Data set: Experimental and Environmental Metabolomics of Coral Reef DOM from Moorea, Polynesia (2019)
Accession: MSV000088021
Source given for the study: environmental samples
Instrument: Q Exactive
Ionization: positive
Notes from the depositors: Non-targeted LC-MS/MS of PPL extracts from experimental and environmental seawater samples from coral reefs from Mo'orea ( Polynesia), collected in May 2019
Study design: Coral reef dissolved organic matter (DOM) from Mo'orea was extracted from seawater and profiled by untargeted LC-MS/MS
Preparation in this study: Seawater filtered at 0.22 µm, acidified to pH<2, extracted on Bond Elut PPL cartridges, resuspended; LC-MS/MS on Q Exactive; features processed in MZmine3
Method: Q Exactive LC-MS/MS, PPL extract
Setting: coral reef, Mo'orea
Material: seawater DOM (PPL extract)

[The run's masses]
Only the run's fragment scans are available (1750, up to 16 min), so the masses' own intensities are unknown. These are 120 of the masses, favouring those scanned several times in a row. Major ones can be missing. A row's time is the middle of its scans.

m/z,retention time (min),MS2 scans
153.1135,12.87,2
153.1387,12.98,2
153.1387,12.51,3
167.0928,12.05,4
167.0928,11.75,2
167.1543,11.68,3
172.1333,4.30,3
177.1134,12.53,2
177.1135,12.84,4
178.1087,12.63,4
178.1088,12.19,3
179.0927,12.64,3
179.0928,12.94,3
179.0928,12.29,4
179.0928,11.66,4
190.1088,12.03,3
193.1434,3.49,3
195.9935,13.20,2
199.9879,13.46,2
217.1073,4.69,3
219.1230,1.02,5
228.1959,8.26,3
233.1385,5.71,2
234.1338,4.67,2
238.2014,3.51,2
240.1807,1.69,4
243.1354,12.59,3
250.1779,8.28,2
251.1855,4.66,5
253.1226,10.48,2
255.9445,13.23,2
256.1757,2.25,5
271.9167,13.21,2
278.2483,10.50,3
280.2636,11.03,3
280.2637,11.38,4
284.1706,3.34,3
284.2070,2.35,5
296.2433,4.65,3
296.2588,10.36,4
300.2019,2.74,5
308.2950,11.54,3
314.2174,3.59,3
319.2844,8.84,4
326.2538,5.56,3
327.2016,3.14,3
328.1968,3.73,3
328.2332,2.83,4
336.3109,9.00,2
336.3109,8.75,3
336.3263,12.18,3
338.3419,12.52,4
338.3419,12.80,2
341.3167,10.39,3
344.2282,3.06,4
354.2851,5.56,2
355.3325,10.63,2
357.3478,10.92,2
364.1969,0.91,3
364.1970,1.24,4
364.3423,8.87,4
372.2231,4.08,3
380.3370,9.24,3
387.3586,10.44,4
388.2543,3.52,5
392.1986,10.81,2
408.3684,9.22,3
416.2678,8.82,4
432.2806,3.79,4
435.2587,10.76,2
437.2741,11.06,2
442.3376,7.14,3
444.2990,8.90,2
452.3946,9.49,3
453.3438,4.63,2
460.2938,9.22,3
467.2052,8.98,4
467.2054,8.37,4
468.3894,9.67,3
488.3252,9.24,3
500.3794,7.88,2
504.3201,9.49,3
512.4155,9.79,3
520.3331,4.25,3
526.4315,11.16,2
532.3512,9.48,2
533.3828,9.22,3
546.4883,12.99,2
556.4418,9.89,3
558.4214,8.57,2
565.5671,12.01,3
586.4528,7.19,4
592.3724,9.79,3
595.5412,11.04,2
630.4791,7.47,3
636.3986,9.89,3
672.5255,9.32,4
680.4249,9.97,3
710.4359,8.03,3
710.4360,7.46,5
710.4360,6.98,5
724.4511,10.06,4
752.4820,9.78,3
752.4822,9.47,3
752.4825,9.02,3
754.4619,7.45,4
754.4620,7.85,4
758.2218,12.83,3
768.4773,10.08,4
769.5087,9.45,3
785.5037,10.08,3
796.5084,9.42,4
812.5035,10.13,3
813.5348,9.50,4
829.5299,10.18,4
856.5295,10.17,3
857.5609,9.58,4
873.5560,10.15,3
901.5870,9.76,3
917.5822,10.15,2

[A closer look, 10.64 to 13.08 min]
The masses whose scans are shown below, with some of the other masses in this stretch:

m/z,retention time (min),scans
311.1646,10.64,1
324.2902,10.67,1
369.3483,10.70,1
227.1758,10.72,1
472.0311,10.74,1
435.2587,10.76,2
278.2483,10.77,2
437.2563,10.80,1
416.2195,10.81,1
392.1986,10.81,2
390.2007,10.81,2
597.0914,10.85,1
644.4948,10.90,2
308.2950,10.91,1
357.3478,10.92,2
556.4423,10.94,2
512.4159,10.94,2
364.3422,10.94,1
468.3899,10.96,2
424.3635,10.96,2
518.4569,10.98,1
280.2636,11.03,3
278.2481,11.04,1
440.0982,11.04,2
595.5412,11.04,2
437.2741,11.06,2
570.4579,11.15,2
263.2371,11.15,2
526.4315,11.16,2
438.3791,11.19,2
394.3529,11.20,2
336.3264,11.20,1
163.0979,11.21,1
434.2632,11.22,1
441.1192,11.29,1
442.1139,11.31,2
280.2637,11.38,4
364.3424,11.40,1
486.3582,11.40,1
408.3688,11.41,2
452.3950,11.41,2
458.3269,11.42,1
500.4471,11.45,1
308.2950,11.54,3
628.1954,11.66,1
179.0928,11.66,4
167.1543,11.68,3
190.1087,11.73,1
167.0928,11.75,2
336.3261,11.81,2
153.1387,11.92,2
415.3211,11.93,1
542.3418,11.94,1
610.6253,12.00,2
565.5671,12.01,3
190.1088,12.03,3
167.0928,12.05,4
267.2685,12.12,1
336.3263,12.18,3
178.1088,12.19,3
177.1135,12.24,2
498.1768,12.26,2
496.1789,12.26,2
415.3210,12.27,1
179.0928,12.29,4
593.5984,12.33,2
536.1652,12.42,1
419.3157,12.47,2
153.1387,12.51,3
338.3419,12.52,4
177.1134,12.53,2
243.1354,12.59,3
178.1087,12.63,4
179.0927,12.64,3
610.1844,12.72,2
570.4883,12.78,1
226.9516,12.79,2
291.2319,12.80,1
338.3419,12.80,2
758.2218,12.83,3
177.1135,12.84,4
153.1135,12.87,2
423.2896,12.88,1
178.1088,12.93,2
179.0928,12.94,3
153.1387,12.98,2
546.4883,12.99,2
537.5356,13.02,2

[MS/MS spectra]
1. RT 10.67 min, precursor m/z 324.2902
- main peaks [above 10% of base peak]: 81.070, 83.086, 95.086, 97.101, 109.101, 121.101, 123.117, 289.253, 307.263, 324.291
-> Composition C20H38NO2+; not identified further.
Assigned peaks:
- 81.070: C6H9+
- 83.086: C6H11+
- 95.086: C7H11+
- 97.101: C7H13+
- 109.101: C8H13+
- 121.101: C9H13+
- 123.117: C9H15+
- 289.253: C20H33O+ loss of H2O + NH3
- 307.263: C20H35O2+ loss of NH3
- 324.291: C20H38NO2+ (precursor)

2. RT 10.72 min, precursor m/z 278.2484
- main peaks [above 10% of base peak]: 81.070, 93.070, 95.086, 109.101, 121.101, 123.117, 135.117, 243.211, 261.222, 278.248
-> Composition C18H32NO+; not identified further.
Assigned peaks:
- 81.070: C6H9+
- 93.070: C7H9+
- 95.086: C7H11+
- 109.101: C8H13+
- 121.101: C9H13+
- 123.117: C9H15+
- 135.117: C10H15+
- 243.211: C18H27+ loss of H2O + NH3
- 261.222: C18H29O+ loss of NH3
- 278.248: C18H32NO+ (precursor)

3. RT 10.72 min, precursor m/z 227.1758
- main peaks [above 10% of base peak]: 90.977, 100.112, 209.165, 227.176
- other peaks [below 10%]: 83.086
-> Composition C12H23N2O2+; not identified further.
Assigned peaks:
- 83.086: C6H11+
- 100.112: C6H14N+
- 209.165: C12H21N2O+ loss of H2O
- 227.176: C12H23N2O2+ (precursor)

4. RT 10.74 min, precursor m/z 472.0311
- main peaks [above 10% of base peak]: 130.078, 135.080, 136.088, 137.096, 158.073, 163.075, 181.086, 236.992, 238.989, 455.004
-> Ranked ion formulas (unconfirmed): C18H16Cl2N3O8+, score 0.74. Under C18H16Cl2N3O8+: fragment formulas: 455.004 C18H13Cl2N2O8+, 236.992 C6H6ClN2O6+, 181.086 C10H13O3+, 163.075 C10H11O2+, 137.096 C9H13O+, 135.080 C9H11O+. Precursor loses NH3 to 455.004.

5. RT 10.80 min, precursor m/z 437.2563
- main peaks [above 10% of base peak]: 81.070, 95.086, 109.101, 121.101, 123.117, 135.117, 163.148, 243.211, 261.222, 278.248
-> Ranked ion formulas (unconfirmed): C24H38ClN2O3+, score 0.10. Low-mass fragments fit 163.148 C12H19+, 135.117 C10H15+, 123.117 C9H15+, 121.101 C9H13+, 109.101 C8H13+, 95.086 C7H11+, 81.070 C6H9+.

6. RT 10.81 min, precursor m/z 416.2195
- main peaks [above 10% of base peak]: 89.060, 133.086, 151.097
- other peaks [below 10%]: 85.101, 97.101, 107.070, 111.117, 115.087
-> Ranked ion formulas (unconfirmed): C20H35NO6P+, score 0.68. If right, neutral C20H34NO6P, [M+H]+. Under C20H35NO6P+: assigned product ions: 133.086 C6H13O3+, 89.060 C4H9O2+.

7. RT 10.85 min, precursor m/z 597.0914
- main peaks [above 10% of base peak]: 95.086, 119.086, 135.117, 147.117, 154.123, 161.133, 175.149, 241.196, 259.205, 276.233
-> Low-mass fragments fit 161.133 C12H17+, 154.123 C9H16NO+, 147.117 C11H15+, 135.117 C10H15+, 119.086 C9H11+, 95.086 C7H11+.

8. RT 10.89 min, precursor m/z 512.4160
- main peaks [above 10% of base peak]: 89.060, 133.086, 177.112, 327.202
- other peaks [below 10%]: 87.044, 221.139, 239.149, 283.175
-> C26H58NO8+; most likely C26H54O8 as [M+NH4]+. No structure assigned.
Assigned peaks:
- 89.060: C4H9O2+
- 133.086: C6H13O3+
- 177.112: C8H17O4+
- 239.149: C10H23O6+
- 327.202: C14H31O8+

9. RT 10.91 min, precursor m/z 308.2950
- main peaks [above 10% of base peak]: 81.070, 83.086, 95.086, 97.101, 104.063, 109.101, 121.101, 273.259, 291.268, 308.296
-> C20H38NO+; most likely C20H37NO as [M+H]+. No structure assigned.
Assigned peaks:
- 81.070: C6H9+
- 83.086: C6H11+
- 95.086: C7H11+
- 97.101: C7H13+
- 104.063: C8H8+•
- 109.101: C8H13+
- 121.101: C9H13+
- 273.259: C20H33+ loss of H2O + NH3
- 291.268: C20H35O+ loss of NH3
- 308.296: C20H38NO+ (precursor)

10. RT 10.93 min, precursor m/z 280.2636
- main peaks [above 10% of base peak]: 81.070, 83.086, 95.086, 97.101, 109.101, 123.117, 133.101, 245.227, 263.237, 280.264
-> Composition C18H34NO+; not identified further. Likely class: Fatty Acyls.
Assigned peaks:
- 81.070: C6H9+
- 83.086: C6H11+
- 95.086: C7H11+
- 97.101: C7H13+
- 109.101: C8H13+
- 123.117: C9H15+
- 133.101: C10H13+
- 245.227: C18H29+ loss of H2O + NH3
- 263.237: C18H31O+ loss of NH3
- 280.264: C18H34NO+ (precursor)

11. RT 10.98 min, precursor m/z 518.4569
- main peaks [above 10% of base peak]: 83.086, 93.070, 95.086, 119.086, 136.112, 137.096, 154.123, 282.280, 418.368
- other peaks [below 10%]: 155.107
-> Composition C33H60NO3+; not identified further.
Assigned peaks:
- 83.086: C6H11+
- 93.070: C7H9+
- 95.086: C7H11+
- 119.086: C9H11+
- 136.112: C9H14N+
- 137.096: C9H13O+
- 154.123: C9H16NO+
- 155.107: C9H15O2+
- 282.280: C18H36NO+
- 418.368: C27H48NO2+

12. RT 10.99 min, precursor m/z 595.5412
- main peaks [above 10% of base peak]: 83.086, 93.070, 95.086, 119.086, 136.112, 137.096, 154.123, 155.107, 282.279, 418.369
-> Ion formula probably C36H71N2O4+. This ion alone may not settle the call.
Assigned peaks:
- 83.086: C6H11+
- 93.070: C7H9+
- 95.086: C7H11+
- 119.086: C9H11+
- 136.112: C9H14N+
- 137.096: C9H13O+
- 154.123: C9H16NO+
- 155.107: C9H15O2+
- 282.279: C18H36NO+

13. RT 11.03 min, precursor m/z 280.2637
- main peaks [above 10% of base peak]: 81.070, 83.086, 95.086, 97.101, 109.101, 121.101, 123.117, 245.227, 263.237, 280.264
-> Composition C18H34NO+; not identified further.
Assigned peaks:
- 81.070: C6H9+
- 83.086: C6H11+
- 95.086: C7H11+
- 97.101: C7H13+
- 109.101: C8H13+
- 121.101: C9H13+
- 123.117: C9H15+
- 245.227: C18H29+ loss of H2O + NH3
- 263.237: C18H31O+ loss of NH3
- 280.264: C18H34NO+ (precursor)

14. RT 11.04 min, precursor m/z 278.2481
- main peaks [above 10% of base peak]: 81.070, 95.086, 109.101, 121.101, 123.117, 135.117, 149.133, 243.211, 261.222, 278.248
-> Composition C18H32NO+; not identified further.
Assigned peaks:
- 81.070: C6H9+
- 95.086: C7H11+
- 109.101: C8H13+
- 121.101: C9H13+
- 123.117: C9H15+
- 135.117: C10H15+
- 149.133: C11H17+
- 243.211: C18H27+ loss of H2O + NH3
- 261.222: C18H29O+ loss of NH3
- 278.248: C18H32NO+ (precursor)

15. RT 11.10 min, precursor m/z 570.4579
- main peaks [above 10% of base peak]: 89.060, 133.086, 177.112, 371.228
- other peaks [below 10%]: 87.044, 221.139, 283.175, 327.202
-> C29H64NO9+; most likely C29H60O9 as [M+NH4]+. No structure assigned.
Assigned peaks:
- 89.060: C4H9O2+
- 133.086: C6H13O3+
- 177.112: C8H17O4+
- 283.175: C12H27O7+
- 371.228: C16H35O9+
Candidates for C29H60O9 [M+NH4]+, with the chance of each:
- CCCCCCCCCCCC(C)OCCOCCOCCOCCOCCOCCOCCOCCO: 0.26
- CCCCCCCCCCCCCOCCOCCOCCOCCOCCOCCOCCOCCO: 0.14
- CCCCCCCCCCC(CC)OCCOCCOCCOCCOCCOCCOCCOCCO (in silico): 0.04
- CCCCCCC(CCCCCC)OCCOCCOCCOCCOCCOCCOCCOCCO (in silico): 0.03
- none of these: 0.53

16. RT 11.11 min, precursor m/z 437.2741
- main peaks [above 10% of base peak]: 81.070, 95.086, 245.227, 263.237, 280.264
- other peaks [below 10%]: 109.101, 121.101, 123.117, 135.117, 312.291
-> Ion C23H38FN4OS+; neutral C23H37FN4OS, RDBE 7; structure open.
Assigned peaks:
- 81.070: C6H9+
- 95.086: C7H11+
- 109.101: C8H13+
- 121.101: C9H13+
- 123.117: C9H15+
- 135.117: C10H15+
- 245.227: C18H29+
- 263.237: C18H31O+
- 280.264: C18H34NO+

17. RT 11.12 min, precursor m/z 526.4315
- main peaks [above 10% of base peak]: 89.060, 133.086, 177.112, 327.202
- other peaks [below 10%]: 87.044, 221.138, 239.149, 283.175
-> C27H60NO8+; most likely C27H56O8 as [M+NH4]+. No structure assigned.
Assigned peaks:
- 327.202: C14H31O8+
Candidates for C27H56O8 [M+NH4]+, with the chance of each:
- CCCCCCCCCCCCCOCCOCCOCCOCCOCCOCCOCCO: 0.19
- CCCCCCCCCCCC(C)OCCOCCOCCOCCOCCOCCOCCO (in silico): 0.10
- none of these: 0.71

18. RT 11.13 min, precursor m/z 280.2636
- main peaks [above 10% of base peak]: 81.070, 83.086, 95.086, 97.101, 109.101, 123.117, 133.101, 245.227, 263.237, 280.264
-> Composition C18H34NO+; not identified further.
Assigned peaks:
- 81.070: C6H9+
- 83.086: C6H11+
- 95.086: C7H11+
- 97.101: C7H13+
- 109.101: C8H13+
- 123.117: C9H15+
- 133.101: C10H13+
- 245.227: C18H29+ loss of H2O + NH3
- 263.237: C18H31O+ loss of NH3
- 280.264: C18H34NO+ (precursor)

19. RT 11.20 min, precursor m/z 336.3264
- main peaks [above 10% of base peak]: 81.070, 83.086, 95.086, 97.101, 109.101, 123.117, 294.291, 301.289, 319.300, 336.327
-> Composition C22H42NO+; not identified further.
Assigned peaks:
- 81.070: C6H9+
- 83.086: C6H11+
- 95.086: C7H11+
- 97.101: C7H13+
- 109.101: C8H13+
- 123.117: C9H15+
- 301.289: C22H37+ loss of H2O + NH3
- 319.300: C22H39O+ loss of NH3
- 336.327: C22H42NO+ (precursor)

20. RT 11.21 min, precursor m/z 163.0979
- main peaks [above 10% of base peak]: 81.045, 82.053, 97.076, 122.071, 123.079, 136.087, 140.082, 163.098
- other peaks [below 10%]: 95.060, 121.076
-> Composition C8H11N4+; not identified further.
Assigned peaks:
- 81.045: C4H5N2+ loss of C4H6N2
- 95.060: C5H7N2+ loss of C3H4N2
- 97.076: C5H9N2+ loss of C3H2N2
- 122.071: C6H8N3+ loss of C2H3N
- 123.079: C6H9N3+•
- 136.087: C7H10N3+ loss of HCN
- 163.098: C8H11N4+ (precursor)

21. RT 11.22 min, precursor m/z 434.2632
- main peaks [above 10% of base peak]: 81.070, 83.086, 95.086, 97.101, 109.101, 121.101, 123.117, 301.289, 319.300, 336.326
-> Low-mass fragments fit 123.117 C9H15+, 121.101 C9H13+, 109.101 C8H13+, 97.101 C7H13+, 95.086 C7H11+, 83.086 C6H11+, 81.070 C6H9+.

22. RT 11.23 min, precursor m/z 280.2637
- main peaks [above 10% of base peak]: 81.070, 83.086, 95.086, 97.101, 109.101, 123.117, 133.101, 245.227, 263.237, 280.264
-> Composition C18H34NO+; not identified further.
Assigned peaks:
- 81.070: C6H9+
- 83.086: C6H11+
- 95.086: C7H11+
- 97.101: C7H13+
- 109.101: C8H13+
- 123.117: C9H15+
- 133.101: C10H13+
- 245.227: C18H29+ loss of H2O + NH3
- 263.237: C18H31O+ loss of NH3
- 280.264: C18H34NO+ (precursor)

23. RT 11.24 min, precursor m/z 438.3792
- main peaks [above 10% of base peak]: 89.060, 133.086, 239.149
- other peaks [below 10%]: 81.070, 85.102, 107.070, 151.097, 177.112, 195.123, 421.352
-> C23H52NO6+; most likely C23H48O6 as [M+NH4]+. No structure assigned.
Assigned peaks:
- 151.097: C6H15O4+
- 195.123: C8H19O5+
- 239.149: C10H23O6+
- 421.352: C23H49O6+ loss of NH3
Candidates for C23H48O6 [M+NH4]+, with the chance of each:
- 2-[2-[2-[2-(2-tridecoxyethoxy)ethoxy]ethoxy]ethoxy]ethanol, CCCCCCCCCCCCCOCCOCCOCCOCCOCCO: 0.22
- CCCCCCCCCCCC(C)OCCOCCOCCOCCOCCO (in silico): 0.05
- none of these: 0.73

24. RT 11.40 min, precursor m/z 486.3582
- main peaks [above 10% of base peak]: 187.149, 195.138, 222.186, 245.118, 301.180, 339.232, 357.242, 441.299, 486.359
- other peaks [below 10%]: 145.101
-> Composition C30H48NO4+; not identified further.
Assigned peaks:
- 145.101: C11H13+
- 187.149: C14H19+
- 195.138: C12H19O2+
- 222.186: C14H24NO+
- 245.118: C15H17O3+
- 301.180: C19H25O3+
- 339.232: C23H31O2+
- 357.242: C23H33O3+
- 441.299: C28H41O4+ loss of C2H7N
- 486.359: C30H48NO4+ (precursor)

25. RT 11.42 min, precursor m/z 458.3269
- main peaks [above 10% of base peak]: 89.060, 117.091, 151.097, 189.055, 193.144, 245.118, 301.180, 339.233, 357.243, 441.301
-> Ion formula probably C28H44NO4+.
Assigned peaks:
- 117.091: C6H13O2+
- 151.097: C6H15O4+
- 189.055: C11H9O3+
- 193.144: C9H21O4+
- 245.118: C15H17O3+
- 301.180: C19H25O3+
- 339.233: C23H31O2+
- 357.243: C23H33O3+
- 441.301: C28H41O4+ loss of NH3

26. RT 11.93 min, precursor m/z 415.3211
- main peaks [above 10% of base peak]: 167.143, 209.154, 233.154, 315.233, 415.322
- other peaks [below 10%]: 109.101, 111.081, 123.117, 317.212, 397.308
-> Composition C27H43O3+; not identified further.
Assigned peaks:
- 109.101: C8H13+
- 111.081: C7H11O+
- 167.143: C11H19O+
- 209.154: C13H21O2+
- 233.154: C15H21O2+
- 315.233: C21H31O2+
- 415.322: C27H43O3+ (precursor)

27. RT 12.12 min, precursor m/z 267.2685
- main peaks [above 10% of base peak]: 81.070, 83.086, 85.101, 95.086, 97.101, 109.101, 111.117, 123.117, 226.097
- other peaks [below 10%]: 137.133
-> Composition C18H35O+; not identified further. Likely class: Fatty Acyls.
Assigned peaks:
- 81.070: C6H9+
- 83.086: C6H11+
- 85.101: C6H13+
- 95.086: C7H11+
- 97.101: C7H13+
- 109.101: C8H13+
- 111.117: C8H15+
- 123.117: C9H15+
- 137.133: C10H17+
Candidates for C18H36O2 [M+H-H2O]+, with the chance of each:
- stearic acid, CCCCCCCCCCCCCCCCCC(=O)O: 0.10
- none of these: 0.90

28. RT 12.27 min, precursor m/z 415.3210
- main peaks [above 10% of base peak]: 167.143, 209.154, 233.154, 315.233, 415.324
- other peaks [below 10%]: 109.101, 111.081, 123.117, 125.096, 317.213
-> Composition C27H43O3+; not identified further.
Assigned peaks:
- 109.101: C8H13+
- 111.081: C7H11O+
- 167.143: C11H19O+
- 209.154: C13H21O2+
- 233.154: C15H21O2+
- 315.233: C21H31O2+
- 415.324: C27H43O3+ (precursor)

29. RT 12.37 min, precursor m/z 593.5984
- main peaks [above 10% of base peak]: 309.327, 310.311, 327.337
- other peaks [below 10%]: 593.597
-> Likely CCCCCCCCCCCCCCCCCC(=O)NCCNC(=O)CCCCCCCCCCCCCCCCC or a close isomer (C38H76N2O2, [M+H]+).
Assigned peaks:
- 309.327: C20H41N2+
- 310.311: C20H40NO+
- 327.337: C20H43N2O+
- 593.597: C38H77N2O2+ (precursor)

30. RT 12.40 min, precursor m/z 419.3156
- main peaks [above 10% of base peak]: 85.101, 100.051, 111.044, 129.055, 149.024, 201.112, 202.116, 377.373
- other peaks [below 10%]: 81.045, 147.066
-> C26H43O4+; most likely C26H42O4 as [M+H]+. No structure assigned. Likely class: Benzene and substituted derivatives.
Assigned peaks:
- 85.101: C6H13+
- 111.044: C6H7O2+
- 129.055: C6H9O3+
- 147.066: C6H11O4+
- 149.024: C8H5O3+
- 201.112: C10H17O4+
Candidates for C26H42O4 [M+H]+, with the chance of each:
- Diisononyl phthalate, CC(C)CCCCCCOC(=O)c1ccccc1C(=O)OCCCCCCC(C)C: 0.25
- Bis(3,5,5-trimethylhexyl) phthalate, CC(CCOC(=O)c1ccccc1C(=O)OCCC(C)CC(C)(C)C)CC(C)(C)C: 0.08
- Dinonyl phthalate, CCCCCCCCCOC(=O)c1ccccc1C(=O)OCCCCCCCCC: 0.06
- bis(4,5-dimethylheptyl) benzene-1,2-dicarboxylate, CCC(C)C(C)CCCOC(=O)c1ccccc1C(=O)OCCCC(C)C(C)CC: 0.04
- Octyl decyl phthalate, CCCCCCCCCCOC(=O)c1ccccc1C(=O)OCCCCCCCC: 0.04
- none of these: 0.53

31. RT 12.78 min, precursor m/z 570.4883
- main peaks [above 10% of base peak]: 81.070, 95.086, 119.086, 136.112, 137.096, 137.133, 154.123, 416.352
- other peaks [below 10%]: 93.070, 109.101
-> Ranked ion formulas (unconfirmed): C37H64NO3+, score 0.89. Under C37H64NO3+: fragments: 416.352 C27H46NO2+, 154.123 C9H16NO+, 137.133 C10H17+, 137.096 C9H13O+, 136.112 C9H14N+, 119.086 C9H11+, 109.101 C8H13+, 95.086 C7H11+, 93.070 C7H9+, 81.070 C6H9+.

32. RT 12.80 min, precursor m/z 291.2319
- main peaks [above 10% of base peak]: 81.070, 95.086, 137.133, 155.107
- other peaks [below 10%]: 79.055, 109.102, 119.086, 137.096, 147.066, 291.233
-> C19H31O2+; most likely C19H30O2 as [M+H]+. No structure assigned.
Assigned peaks:
- 79.055: C6H7+
- 81.070: C6H9+
- 95.086: C7H11+
- 109.102: C8H13+
- 119.086: C9H11+
- 137.096: C9H13O+
- 137.133: C10H17+
- 155.107: C9H15O2+
- 291.233: C19H31O2+ (precursor)
Candidates for C19H30O2 [M+H]+, with the chance of each:
- CC1(C)C2CCC1(C)C(OC1CC(=O)C13CCCCC3)C2: 0.25
- CC(C)=C1CCC(C(=O)OC2CC3CCC2(C)C3(C)C)C1: 0.13
- none of these: 0.62

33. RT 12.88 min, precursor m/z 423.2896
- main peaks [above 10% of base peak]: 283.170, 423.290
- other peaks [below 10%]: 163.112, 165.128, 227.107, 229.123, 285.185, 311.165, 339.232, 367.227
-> Composition C28H39O3+; not identified further.
Assigned peaks:
- 163.112: C11H15O+
- 165.128: C11H17O+
- 227.107: C15H15O2+
- 229.123: C15H17O2+
- 283.170: C19H23O2+
- 285.185: C19H25O2+
- 311.165: C20H23O3+
- 339.232: C23H31O2+ loss of C5H8O
- 367.227: C24H31O3+ loss of C4H8
- 423.290: C28H39O3+ (precursor)

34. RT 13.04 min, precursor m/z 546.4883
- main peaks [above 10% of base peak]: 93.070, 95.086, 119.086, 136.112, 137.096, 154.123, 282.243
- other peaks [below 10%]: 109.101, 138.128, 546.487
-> Composition C35H64NO3+; not identified further.
Assigned peaks:
- 93.070: C7H9+
- 95.086: C7H11+
- 109.101: C8H13+
- 119.086: C9H11+
- 136.112: C9H14N+
- 137.096: C9H13O+
- 138.128: C9H16N+
- 154.123: C9H16NO+
- 282.243: C17H32NO2+
- 546.487: C35H64NO3+ (precursor)

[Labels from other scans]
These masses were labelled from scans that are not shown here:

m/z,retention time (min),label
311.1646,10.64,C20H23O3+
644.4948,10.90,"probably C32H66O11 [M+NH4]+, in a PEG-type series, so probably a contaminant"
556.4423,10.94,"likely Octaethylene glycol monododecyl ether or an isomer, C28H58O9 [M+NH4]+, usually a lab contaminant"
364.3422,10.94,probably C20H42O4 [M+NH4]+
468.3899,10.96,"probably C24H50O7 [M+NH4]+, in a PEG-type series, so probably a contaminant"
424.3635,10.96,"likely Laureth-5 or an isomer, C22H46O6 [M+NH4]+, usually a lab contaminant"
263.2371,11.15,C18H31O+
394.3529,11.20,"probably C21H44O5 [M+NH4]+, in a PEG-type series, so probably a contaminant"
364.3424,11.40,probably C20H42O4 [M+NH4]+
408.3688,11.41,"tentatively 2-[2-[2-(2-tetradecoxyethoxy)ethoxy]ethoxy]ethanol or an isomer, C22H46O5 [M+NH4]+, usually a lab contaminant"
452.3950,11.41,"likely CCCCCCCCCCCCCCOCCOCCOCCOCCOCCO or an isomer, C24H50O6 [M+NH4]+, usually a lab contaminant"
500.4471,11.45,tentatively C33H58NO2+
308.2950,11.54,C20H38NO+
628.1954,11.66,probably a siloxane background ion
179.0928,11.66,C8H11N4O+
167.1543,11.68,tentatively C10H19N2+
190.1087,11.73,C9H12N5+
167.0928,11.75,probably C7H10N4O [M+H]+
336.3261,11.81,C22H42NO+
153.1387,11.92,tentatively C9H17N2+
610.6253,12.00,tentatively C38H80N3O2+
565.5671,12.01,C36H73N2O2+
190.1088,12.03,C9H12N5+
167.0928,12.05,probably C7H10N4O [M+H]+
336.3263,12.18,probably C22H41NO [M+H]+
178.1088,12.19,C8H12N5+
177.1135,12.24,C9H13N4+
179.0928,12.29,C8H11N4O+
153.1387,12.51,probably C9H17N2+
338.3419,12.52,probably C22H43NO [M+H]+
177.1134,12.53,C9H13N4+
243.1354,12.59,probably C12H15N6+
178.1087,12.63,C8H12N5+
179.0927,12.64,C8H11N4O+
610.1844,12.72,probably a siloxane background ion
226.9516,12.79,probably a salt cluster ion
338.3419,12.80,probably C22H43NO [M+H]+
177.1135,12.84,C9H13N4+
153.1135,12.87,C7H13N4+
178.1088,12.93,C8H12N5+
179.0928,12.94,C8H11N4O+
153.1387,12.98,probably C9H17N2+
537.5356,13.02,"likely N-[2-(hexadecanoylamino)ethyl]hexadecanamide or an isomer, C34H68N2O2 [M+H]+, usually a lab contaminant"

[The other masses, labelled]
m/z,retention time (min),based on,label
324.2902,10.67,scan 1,C20H38NO2+
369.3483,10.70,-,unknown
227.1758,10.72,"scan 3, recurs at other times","C12H23N2O2+ (perhaps background, or a peak's tail)"
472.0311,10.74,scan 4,unknown
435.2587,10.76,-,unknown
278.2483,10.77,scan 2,C18H32NO+
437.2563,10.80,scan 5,unknown
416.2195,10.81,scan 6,unknown
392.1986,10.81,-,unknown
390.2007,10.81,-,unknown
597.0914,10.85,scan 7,unknown
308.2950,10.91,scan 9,probably C20H37NO [M+H]+
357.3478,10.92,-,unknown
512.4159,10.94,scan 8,"probably C26H54O8 [M+NH4]+, in a PEG-type series, so probably a contaminant"
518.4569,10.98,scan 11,C33H60NO3+
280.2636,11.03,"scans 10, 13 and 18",C18H34NO+
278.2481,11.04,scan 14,C18H32NO+
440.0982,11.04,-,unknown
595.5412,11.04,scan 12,tentatively C36H71N2O4+
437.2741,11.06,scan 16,C23H38FN4OS+
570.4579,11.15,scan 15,"probably C29H60O9 [M+NH4]+, in a PEG-type series, so probably a contaminant"
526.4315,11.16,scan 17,"probably C27H56O8 [M+NH4]+, in a PEG-type series, so probably a contaminant"
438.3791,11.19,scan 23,"probably C23H48O6 [M+NH4]+, in a PEG-type series, so probably a contaminant"
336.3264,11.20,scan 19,C22H42NO+
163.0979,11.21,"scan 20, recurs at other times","C8H11N4+ (perhaps background, or a peak's tail)"
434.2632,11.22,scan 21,unknown
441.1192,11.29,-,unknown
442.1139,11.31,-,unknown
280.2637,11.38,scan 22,C18H34NO+
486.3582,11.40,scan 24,C30H48NO4+
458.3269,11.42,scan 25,tentatively C28H44NO4+
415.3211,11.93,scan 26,C27H43O3+
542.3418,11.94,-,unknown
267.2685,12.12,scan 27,C18H35O+
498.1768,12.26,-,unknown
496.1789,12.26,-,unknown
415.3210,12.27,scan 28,C27H43O3+
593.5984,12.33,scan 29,"likely CCCCCCCCCCCCCCCCCC(=O)NCCNC(=O)CCCCCCCCCCCCCCCCC or an isomer, C38H76N2O2 [M+H]+, usually a lab contaminant"
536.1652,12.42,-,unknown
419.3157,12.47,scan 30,probably C26H42O4 [M+H]+
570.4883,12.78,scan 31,unknown
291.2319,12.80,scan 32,probably C19H30O2 [M+H]+
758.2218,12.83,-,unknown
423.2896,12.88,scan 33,C28H39O3+
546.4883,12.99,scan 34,C35H64NO3+